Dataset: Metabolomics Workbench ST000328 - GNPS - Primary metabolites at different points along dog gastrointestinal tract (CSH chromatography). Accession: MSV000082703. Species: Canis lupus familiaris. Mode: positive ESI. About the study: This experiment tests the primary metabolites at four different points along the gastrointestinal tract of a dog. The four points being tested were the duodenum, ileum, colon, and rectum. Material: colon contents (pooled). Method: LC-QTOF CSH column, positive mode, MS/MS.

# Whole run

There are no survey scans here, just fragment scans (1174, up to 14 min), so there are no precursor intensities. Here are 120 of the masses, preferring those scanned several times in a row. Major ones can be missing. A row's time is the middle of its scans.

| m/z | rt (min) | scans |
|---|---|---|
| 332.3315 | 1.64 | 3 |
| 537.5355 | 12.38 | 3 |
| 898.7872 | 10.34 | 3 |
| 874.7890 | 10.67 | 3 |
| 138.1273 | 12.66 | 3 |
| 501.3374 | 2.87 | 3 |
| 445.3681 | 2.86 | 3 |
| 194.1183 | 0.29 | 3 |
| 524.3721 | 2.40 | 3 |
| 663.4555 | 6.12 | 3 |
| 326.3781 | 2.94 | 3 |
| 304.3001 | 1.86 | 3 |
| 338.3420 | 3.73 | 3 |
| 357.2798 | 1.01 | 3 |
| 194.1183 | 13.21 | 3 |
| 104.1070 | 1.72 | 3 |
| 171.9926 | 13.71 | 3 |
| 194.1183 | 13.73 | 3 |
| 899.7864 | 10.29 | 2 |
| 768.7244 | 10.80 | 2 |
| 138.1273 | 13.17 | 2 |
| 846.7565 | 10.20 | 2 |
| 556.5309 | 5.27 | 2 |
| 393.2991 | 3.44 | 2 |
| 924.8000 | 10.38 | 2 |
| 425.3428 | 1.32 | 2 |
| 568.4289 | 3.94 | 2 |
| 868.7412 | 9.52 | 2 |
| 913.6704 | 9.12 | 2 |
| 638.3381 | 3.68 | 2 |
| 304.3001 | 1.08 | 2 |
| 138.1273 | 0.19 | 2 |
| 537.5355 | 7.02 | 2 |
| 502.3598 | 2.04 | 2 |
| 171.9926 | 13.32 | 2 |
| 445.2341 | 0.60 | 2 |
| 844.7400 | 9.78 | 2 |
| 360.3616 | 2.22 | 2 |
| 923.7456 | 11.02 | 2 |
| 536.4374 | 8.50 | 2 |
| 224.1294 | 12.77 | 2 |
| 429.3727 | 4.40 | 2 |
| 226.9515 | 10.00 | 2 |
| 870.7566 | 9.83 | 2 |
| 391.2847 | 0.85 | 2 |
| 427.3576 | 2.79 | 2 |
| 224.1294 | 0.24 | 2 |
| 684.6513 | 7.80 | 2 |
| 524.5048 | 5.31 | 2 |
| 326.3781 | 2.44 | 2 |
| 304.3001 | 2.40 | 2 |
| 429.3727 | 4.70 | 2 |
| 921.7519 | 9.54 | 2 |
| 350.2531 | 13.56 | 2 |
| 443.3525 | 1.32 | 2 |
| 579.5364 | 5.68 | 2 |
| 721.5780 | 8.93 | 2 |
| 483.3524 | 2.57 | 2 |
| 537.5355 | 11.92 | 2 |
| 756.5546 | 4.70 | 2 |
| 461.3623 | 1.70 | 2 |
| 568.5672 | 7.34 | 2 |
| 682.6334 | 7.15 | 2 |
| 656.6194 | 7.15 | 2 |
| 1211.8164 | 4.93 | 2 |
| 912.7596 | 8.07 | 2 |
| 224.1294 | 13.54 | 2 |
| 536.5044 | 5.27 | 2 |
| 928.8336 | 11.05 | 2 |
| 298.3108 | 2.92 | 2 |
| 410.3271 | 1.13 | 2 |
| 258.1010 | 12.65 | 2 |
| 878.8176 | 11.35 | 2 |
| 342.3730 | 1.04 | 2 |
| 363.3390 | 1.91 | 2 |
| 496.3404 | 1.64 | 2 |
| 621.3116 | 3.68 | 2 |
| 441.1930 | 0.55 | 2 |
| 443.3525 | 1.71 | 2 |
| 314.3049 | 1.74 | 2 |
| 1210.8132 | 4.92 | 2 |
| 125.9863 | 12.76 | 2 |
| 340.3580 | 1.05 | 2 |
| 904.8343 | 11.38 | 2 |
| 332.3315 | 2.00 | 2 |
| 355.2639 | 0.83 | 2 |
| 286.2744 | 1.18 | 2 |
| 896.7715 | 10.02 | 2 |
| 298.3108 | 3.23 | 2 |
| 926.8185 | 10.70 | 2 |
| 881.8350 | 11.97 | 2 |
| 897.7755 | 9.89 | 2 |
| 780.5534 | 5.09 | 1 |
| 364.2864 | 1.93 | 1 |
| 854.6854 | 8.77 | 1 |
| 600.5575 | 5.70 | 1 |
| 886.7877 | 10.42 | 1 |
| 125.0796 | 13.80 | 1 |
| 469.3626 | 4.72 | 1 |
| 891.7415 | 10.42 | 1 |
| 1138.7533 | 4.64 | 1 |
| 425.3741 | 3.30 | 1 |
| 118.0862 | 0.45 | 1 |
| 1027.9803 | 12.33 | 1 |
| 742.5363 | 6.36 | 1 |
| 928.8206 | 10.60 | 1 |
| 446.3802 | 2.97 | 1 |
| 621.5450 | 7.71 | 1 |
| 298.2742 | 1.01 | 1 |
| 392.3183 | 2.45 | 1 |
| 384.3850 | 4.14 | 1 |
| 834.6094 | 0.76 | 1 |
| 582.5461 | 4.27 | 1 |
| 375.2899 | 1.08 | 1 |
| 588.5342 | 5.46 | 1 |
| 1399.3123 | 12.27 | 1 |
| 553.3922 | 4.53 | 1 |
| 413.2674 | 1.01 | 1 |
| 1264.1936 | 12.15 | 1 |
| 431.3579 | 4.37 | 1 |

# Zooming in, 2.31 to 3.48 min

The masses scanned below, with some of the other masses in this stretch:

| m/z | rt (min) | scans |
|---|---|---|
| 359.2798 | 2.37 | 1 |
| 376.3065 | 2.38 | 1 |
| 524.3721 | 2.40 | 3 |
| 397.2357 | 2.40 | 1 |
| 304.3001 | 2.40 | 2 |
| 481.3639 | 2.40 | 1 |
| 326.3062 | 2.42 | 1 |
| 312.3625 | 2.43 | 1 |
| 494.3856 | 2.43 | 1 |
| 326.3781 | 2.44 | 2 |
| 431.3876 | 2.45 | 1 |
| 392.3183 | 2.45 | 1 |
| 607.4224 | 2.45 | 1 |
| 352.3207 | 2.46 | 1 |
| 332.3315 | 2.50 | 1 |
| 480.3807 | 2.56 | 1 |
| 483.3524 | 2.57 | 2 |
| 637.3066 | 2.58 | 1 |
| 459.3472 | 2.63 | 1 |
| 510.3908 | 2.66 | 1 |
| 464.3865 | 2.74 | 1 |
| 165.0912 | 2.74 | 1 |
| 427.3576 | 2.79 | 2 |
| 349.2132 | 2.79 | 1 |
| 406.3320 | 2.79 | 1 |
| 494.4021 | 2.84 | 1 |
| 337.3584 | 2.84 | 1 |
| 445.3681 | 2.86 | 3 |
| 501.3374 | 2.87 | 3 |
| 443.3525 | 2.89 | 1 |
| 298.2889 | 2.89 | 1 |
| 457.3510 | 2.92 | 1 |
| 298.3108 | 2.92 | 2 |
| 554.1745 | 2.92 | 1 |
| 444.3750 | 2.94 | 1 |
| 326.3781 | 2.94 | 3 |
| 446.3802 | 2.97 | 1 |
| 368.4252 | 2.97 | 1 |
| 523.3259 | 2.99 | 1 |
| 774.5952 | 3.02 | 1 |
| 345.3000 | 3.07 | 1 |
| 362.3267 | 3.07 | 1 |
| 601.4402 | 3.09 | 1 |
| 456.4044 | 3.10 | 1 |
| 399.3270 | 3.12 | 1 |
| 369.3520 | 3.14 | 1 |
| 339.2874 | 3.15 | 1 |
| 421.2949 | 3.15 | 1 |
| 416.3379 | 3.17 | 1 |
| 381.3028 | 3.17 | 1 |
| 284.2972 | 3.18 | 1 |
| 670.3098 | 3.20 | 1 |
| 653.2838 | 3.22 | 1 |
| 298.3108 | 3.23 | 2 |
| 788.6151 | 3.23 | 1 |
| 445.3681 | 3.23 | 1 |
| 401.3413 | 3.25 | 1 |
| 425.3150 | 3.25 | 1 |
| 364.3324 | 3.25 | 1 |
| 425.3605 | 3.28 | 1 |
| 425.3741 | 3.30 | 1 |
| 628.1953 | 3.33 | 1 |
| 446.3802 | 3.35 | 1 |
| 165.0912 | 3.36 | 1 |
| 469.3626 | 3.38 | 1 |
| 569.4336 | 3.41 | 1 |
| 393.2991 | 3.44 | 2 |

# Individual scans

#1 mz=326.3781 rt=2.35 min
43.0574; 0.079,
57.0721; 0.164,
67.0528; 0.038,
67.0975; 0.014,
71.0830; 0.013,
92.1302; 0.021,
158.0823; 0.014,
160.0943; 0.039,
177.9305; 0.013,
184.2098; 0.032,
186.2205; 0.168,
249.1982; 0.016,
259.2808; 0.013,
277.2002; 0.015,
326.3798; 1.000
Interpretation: [M]+ of C22H48N; a weak lead is Didecyl-dimethylammonium, CCCCCCCCCC[N+](C)(C)CCCCCCCCCC or something close to it.

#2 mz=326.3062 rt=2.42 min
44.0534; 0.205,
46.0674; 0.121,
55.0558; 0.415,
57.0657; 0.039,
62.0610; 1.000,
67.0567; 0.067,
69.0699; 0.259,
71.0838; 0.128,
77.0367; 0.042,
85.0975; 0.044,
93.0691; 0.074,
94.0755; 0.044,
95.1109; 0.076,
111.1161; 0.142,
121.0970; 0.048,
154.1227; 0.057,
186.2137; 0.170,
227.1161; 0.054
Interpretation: [M+H]+ of NAE 18:1, C20H39NO2 (rule-based lipid annotation).
Fragment ions:
62.0610: C2H8NO+
69.0699: C5H9+
93.0691: C7H9+
111.1161: C8H15+
154.1227: C9H16NO+ (loss of C11H24O)

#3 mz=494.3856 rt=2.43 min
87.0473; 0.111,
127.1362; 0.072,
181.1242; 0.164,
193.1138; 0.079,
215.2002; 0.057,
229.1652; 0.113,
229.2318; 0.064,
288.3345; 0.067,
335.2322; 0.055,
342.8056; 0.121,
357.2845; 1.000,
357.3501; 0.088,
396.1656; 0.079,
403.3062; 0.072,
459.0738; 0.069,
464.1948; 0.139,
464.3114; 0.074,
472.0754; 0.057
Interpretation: Ion formula probably C29H52NO5+.
Fragment ions:
215.2002: C13H27O2+
357.3501: C26H45+ (loss of C3H7NO5)

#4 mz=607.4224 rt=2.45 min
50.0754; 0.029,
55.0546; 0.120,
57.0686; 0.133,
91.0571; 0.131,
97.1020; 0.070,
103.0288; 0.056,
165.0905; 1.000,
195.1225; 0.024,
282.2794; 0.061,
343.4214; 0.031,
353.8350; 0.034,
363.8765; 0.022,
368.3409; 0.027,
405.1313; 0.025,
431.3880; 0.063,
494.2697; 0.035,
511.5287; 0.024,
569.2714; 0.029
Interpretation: Fragments with one fitting formula: 97.1020 C7H13+, 55.0546 C4H7+. No confident formula. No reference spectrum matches.

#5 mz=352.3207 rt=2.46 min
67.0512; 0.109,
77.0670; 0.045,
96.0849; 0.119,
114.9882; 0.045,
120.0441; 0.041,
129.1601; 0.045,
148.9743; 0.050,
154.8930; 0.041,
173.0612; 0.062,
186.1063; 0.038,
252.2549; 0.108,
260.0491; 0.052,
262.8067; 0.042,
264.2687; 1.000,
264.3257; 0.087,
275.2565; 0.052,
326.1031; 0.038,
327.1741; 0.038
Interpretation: Ion formula probably C22H42NO2+.
Fragment ions:
264.2687: C18H34N+ (loss of C4H8O2)

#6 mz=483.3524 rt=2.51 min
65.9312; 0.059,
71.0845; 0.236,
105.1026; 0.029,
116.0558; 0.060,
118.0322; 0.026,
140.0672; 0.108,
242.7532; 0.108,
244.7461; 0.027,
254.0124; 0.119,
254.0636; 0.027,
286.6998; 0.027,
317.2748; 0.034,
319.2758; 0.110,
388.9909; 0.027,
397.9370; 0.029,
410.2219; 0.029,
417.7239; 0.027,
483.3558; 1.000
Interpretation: Fragments with one fitting formula: 105.1026 C4H13N2O+, 71.0845 C5H11+. No confident formula. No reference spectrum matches.

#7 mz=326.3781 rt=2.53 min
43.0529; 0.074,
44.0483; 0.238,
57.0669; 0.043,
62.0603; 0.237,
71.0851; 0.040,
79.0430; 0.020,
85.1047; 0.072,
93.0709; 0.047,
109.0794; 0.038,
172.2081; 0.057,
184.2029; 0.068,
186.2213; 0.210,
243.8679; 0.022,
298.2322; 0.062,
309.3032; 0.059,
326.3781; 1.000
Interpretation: Ion formula probably C22H48N+. A better scan would help confirm this.

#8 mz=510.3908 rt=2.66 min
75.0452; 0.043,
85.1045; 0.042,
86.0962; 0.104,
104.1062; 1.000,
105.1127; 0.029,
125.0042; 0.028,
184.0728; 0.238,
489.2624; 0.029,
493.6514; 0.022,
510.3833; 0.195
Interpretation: [M+H]+ of LPC O-18:0, C26H56NO6P; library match, given at the level the spectrum supports.
Fragment ions:
86.0962: C5H12N+
104.1062: C5H14NO+
184.0728: C5H15NO4P+

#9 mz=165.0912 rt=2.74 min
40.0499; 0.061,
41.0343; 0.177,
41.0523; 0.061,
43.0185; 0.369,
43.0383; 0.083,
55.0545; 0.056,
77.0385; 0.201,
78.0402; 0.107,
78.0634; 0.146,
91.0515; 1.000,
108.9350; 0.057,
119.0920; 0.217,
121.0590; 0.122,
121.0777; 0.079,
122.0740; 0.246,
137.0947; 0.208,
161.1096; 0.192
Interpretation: Ion C10H13O2+, likely [M+H]+ of C10H12O2; structure open. Some main peaks are unassigned, so the spectrum may be mixed.

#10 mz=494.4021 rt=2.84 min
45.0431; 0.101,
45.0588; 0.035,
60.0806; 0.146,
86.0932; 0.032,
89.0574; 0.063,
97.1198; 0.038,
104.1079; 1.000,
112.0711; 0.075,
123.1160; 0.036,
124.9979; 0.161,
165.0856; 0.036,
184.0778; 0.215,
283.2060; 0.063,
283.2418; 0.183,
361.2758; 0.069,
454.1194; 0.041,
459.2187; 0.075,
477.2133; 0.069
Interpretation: Fragments with one fitting formula: 104.1079 C5H14NO+, 60.0806 C3H10N+. Candidate ion formulas, none certain: C33H52NO2+ 0.25. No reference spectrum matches.

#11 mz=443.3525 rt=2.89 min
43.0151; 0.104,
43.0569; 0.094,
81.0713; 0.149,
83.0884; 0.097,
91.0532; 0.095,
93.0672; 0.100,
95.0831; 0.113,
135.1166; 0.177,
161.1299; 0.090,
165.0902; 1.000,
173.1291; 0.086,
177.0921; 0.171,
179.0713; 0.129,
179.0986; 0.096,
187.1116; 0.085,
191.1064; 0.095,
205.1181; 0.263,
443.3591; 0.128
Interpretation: Ion formula C29H47O3+; adduct and structure open.
Ranked candidates for C29H46O3 [M+H]+:
CC(C)=CCCC(C)=CCCC(C)=CCCC(C)(O)CCc1c(C)c(O)c(C)c(C)c1O, p=0.14
CC(C)=CCCC(C)=CCCC(C)=CCCC(C)(O)CCc1c(C)c(C)c(O)c(O)c1C, p=0.06
something else, p=0.80
Fragment ions:
91.0532: C7H7+
135.1166: C10H15+
165.0902: C10H13O2+
187.1116: C13H15O+
191.1064: C12H15O2+

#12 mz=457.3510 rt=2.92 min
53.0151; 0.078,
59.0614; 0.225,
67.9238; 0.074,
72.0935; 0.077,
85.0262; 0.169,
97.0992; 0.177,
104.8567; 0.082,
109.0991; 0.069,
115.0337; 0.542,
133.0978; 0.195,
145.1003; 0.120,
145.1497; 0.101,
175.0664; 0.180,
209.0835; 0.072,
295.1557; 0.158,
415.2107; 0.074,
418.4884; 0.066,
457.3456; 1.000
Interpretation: Fragments with one fitting formula: 145.1003 C11H13+. No confident formula. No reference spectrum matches.

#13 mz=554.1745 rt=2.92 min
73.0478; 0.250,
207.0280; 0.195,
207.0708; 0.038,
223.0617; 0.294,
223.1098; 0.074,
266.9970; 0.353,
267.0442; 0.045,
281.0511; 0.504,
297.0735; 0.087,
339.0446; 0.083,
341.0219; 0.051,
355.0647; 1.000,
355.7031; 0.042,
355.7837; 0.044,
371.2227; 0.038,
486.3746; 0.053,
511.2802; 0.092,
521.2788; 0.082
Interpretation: Likely siloxane background ion. A better scan would help confirm this.

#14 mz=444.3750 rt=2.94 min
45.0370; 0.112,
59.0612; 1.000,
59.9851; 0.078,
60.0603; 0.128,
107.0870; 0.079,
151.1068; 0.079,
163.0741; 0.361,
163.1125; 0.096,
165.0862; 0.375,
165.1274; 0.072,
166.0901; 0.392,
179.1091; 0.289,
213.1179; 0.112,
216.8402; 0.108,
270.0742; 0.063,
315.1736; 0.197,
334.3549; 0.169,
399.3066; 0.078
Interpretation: Fragments with one fitting formula: 165.1274 C11H17O+, 151.1068 C5H15N2O3+, 59.0612 C2H7N2+. No confident formula. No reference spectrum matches.

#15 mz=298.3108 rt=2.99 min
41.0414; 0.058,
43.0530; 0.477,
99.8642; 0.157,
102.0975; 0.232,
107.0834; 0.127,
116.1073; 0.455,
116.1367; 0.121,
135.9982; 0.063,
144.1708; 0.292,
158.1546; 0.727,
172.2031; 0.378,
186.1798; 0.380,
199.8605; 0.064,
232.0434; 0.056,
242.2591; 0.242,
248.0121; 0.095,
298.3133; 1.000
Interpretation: Fragments with one fitting formula: 158.1546 C9H20NO+, 116.1073 C6H14NO+. No confident formula. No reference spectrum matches.

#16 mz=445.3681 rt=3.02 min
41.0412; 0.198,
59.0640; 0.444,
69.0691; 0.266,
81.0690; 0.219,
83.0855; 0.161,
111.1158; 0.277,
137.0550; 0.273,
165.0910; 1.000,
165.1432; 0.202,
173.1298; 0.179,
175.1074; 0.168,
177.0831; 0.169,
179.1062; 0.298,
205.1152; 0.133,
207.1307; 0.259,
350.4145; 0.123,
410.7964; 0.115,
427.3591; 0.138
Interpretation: Ion formula C29H49O3+; adduct and structure open.

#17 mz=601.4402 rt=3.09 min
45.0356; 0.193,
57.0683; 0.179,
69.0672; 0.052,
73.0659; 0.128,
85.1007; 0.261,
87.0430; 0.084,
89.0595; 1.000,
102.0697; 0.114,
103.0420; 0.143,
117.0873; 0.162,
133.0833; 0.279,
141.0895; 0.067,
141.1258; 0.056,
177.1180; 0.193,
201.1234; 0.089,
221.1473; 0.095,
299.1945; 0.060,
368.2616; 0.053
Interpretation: Fragments with one fitting formula: 89.0595 C4H9O2+, 87.0430 C4H7O2+, 85.1007 C6H13+. No confident formula. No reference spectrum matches.

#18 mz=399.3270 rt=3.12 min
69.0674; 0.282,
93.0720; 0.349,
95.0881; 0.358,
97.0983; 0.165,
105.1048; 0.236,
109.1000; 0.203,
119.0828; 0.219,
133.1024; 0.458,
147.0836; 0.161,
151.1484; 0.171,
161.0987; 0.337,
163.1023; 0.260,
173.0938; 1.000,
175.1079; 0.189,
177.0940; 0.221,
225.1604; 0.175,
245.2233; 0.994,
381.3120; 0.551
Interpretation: Ion formula C27H43O2+; adduct and structure open. Some main peaks are unassigned, so the spectrum may be mixed.

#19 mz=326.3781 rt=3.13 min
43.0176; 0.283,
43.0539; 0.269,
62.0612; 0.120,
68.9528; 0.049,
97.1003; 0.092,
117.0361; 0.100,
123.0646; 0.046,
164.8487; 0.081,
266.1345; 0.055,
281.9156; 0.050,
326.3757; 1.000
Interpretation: Ion formula probably C22H48N+. A better scan would help confirm this.

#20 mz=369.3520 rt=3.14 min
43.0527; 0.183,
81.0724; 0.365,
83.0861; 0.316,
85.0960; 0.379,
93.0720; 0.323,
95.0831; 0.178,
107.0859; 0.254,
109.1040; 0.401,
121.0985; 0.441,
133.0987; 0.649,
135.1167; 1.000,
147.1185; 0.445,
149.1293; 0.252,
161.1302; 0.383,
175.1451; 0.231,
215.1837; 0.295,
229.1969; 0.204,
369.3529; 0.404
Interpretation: Ion formula C27H45+; adduct and structure open. Some main peaks are unassigned, so the spectrum may be mixed.

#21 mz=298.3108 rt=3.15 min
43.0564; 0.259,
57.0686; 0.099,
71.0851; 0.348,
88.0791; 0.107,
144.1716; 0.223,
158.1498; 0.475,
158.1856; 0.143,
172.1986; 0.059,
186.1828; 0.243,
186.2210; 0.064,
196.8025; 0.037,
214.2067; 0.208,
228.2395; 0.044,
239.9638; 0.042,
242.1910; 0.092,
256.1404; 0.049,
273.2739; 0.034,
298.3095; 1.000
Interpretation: Ion C19H40NO+, likely [M+H]+ of C19H39NO; structure open. Some main peaks are unassigned, so the spectrum may be mixed.

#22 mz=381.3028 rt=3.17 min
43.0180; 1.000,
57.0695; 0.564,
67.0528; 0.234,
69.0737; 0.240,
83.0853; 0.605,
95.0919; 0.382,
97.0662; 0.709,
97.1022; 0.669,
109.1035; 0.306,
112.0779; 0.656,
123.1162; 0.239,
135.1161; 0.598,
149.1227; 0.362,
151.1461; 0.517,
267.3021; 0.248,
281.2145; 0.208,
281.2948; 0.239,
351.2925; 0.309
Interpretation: Mass differences fit CH2O to 351.2925. Fragments with one fitting formula: 135.1161 C10H15+, 123.1162 C9H15+, 83.0853 C6H11+, 57.0695 C4H9+, 43.0180 C2H3O+. No confident formula. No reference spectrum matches.

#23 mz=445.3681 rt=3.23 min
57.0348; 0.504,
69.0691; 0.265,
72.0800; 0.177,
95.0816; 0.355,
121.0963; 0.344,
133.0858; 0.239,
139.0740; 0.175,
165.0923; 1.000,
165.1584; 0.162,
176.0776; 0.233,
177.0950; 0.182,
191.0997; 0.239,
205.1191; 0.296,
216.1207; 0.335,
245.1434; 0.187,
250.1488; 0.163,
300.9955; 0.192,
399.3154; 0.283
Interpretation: Ion formula probably C29H49O3+. Some main peaks are unassigned, so the spectrum may be mixed.

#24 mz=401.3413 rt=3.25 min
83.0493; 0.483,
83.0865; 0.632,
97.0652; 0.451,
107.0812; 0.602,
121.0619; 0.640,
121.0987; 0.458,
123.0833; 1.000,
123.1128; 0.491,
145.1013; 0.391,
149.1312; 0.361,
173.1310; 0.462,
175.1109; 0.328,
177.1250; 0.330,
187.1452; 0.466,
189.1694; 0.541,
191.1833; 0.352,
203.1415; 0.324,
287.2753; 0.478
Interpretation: Ion formula probably C27H45O2+. Some main peaks are unassigned, so the spectrum may be mixed.

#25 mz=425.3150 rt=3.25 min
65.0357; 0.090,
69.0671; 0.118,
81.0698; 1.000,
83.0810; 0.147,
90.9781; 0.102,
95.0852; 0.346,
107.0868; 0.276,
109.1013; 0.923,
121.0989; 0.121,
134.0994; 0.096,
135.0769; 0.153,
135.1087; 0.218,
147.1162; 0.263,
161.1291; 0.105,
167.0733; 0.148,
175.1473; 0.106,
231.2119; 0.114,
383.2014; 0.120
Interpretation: Fragments with one fitting formula: 147.1162 C11H15+, 109.1013 C8H13+, 95.0852 C7H11+, 81.0698 C6H9+. No confident formula. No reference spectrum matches.

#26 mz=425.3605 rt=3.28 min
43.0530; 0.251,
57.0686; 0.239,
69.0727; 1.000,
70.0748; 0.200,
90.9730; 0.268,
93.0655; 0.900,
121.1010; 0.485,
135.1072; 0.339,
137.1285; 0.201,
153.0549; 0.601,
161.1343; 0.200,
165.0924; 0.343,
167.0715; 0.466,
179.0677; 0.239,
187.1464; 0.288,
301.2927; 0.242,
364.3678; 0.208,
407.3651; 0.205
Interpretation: Fragments with one fitting formula: 153.0549 C8H9O3+, 121.1010 C9H13+. No confident formula. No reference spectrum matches.

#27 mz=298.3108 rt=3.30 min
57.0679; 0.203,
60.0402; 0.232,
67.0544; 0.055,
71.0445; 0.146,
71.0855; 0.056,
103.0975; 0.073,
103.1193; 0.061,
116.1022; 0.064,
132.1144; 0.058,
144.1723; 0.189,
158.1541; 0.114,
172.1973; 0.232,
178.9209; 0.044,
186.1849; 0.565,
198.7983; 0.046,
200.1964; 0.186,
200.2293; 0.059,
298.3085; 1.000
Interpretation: Ion formula C19H40NO+; adduct and structure open.

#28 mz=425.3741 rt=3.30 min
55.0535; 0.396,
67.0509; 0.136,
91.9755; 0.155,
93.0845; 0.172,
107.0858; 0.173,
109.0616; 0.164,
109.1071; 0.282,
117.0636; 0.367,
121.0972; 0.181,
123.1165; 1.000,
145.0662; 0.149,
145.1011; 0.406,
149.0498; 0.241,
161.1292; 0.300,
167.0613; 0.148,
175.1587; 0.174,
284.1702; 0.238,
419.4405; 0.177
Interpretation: Fragments with one fitting formula: 145.1011 C11H13+, 123.1165 C9H15+, 107.0858 C8H11+, 55.0535 C4H7+. Candidate ion formulas, none certain: C25H49N2O3+ 0.45. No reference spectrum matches.

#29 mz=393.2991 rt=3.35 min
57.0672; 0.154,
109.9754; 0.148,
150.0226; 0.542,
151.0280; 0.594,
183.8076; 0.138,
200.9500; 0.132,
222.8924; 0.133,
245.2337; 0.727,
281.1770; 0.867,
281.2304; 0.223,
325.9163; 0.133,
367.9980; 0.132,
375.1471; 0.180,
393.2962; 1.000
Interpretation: Ion formula probably C22H42NaO4+. Some main peaks are unassigned, so the spectrum may be mixed.

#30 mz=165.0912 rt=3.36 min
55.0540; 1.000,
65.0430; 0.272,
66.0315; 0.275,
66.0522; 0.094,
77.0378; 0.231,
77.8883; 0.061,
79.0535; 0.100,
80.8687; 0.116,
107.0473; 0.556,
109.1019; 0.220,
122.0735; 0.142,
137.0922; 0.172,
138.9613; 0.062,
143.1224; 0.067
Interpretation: Ion C10H13O2+, likely [M+H]+ of C10H12O2; structure open.
Fragment ions:
55.0540: C4H7+ (loss of C6H6O2)
77.0378: C6H5+ (loss of C4H8O2)
79.0535: C6H7+ (loss of C4H6O2)
109.1019: C8H13+ (loss of C2O2)

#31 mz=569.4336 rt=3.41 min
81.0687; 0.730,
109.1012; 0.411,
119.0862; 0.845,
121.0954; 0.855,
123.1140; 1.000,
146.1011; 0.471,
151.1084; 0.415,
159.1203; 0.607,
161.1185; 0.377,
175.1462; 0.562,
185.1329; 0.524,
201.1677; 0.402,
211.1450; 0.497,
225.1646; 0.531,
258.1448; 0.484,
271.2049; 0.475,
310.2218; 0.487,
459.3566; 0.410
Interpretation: Fragments with one fitting formula: 119.0862 C9H11+, 109.1012 C8H13+. No confident formula. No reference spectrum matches.

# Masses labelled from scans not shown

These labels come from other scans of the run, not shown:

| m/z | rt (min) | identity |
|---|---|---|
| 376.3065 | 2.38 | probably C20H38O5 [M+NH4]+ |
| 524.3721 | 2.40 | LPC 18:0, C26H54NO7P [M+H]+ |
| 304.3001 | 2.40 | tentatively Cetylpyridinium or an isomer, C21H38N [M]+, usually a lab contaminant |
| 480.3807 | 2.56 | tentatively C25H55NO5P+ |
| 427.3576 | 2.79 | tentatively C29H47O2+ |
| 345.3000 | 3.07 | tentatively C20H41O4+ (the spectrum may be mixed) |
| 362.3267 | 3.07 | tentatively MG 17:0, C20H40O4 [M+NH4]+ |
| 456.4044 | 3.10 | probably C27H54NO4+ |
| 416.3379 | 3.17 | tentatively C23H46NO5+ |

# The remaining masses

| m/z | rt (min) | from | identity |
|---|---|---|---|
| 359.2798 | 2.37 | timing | probably [M+H]+ of the molecule that gives 376.3065 (C20H38O5) |
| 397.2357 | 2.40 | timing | probably [M+K]+ of the molecule that gives 376.3065 (C20H38O5) |
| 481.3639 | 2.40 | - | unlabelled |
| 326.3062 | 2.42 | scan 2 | NAE 18:1, C20H39NO2 [M+H]+ |
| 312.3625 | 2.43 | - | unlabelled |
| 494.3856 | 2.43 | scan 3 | tentatively C29H52NO5+ |
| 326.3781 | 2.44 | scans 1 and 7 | tentatively Didecyl-dimethylammonium or an isomer, C22H48N [M]+, usually a lab contaminant |
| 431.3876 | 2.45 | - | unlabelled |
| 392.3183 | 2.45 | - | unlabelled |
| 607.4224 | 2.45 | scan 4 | unlabelled |
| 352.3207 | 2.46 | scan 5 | tentatively C22H42NO2+ |
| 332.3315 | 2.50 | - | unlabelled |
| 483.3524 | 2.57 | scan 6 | unlabelled |
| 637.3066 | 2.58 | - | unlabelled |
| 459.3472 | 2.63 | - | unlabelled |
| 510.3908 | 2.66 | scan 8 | putatively LPC O-18:0, C26H56NO6P [M+H]+ |
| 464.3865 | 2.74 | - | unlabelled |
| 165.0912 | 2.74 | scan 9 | probably C10H12O2 [M+H]+ (the spectrum may be mixed) |
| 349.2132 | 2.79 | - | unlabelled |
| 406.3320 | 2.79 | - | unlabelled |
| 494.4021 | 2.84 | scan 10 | unlabelled |
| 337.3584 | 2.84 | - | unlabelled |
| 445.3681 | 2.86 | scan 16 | probably C29H49O3+ |
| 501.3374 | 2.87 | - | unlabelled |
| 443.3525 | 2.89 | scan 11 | C29H47O3+ |
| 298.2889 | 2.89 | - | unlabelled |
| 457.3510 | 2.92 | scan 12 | unlabelled |
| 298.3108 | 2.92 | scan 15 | unlabelled |
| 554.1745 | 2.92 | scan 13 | probably a siloxane background ion |
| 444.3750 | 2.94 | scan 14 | unlabelled |
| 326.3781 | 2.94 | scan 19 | tentatively C22H48N+ |
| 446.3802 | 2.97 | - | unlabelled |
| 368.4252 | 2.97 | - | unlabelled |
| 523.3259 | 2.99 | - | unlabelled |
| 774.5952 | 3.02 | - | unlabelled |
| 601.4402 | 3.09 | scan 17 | unlabelled |
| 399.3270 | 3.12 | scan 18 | probably C27H43O2+ (the spectrum may be mixed) |
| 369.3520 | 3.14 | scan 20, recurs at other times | probably C27H45+ (the spectrum may be mixed) (perhaps background, or a peak's tail) |
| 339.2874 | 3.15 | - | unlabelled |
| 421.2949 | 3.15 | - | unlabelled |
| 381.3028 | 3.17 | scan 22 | unlabelled |
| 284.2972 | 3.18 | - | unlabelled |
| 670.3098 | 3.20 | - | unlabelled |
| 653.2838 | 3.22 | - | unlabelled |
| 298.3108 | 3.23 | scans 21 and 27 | probably C19H39NO [M+H]+ (the spectrum may be mixed) |
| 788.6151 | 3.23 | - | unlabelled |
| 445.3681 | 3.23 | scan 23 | tentatively C29H49O3+ (the spectrum may be mixed) |
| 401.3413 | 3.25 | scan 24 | tentatively C27H45O2+ (the spectrum may be mixed) |
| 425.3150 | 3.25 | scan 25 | unlabelled |
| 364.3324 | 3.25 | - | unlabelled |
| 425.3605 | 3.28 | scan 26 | unlabelled |
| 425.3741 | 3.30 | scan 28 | unlabelled |
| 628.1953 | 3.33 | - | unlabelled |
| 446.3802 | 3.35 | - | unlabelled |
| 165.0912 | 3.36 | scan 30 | probably C10H12O2 [M+H]+ |
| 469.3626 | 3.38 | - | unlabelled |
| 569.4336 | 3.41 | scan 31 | unlabelled |
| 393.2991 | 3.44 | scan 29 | tentatively C22H42NaO4+ (the spectrum may be mixed) |

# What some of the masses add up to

- At 2.38 min, 3 masses probably come from one molecule, C20H38O5: 376.3065 [M+NH4]+, 359.2798 [M+H]+ and 397.2357 [M+K]+.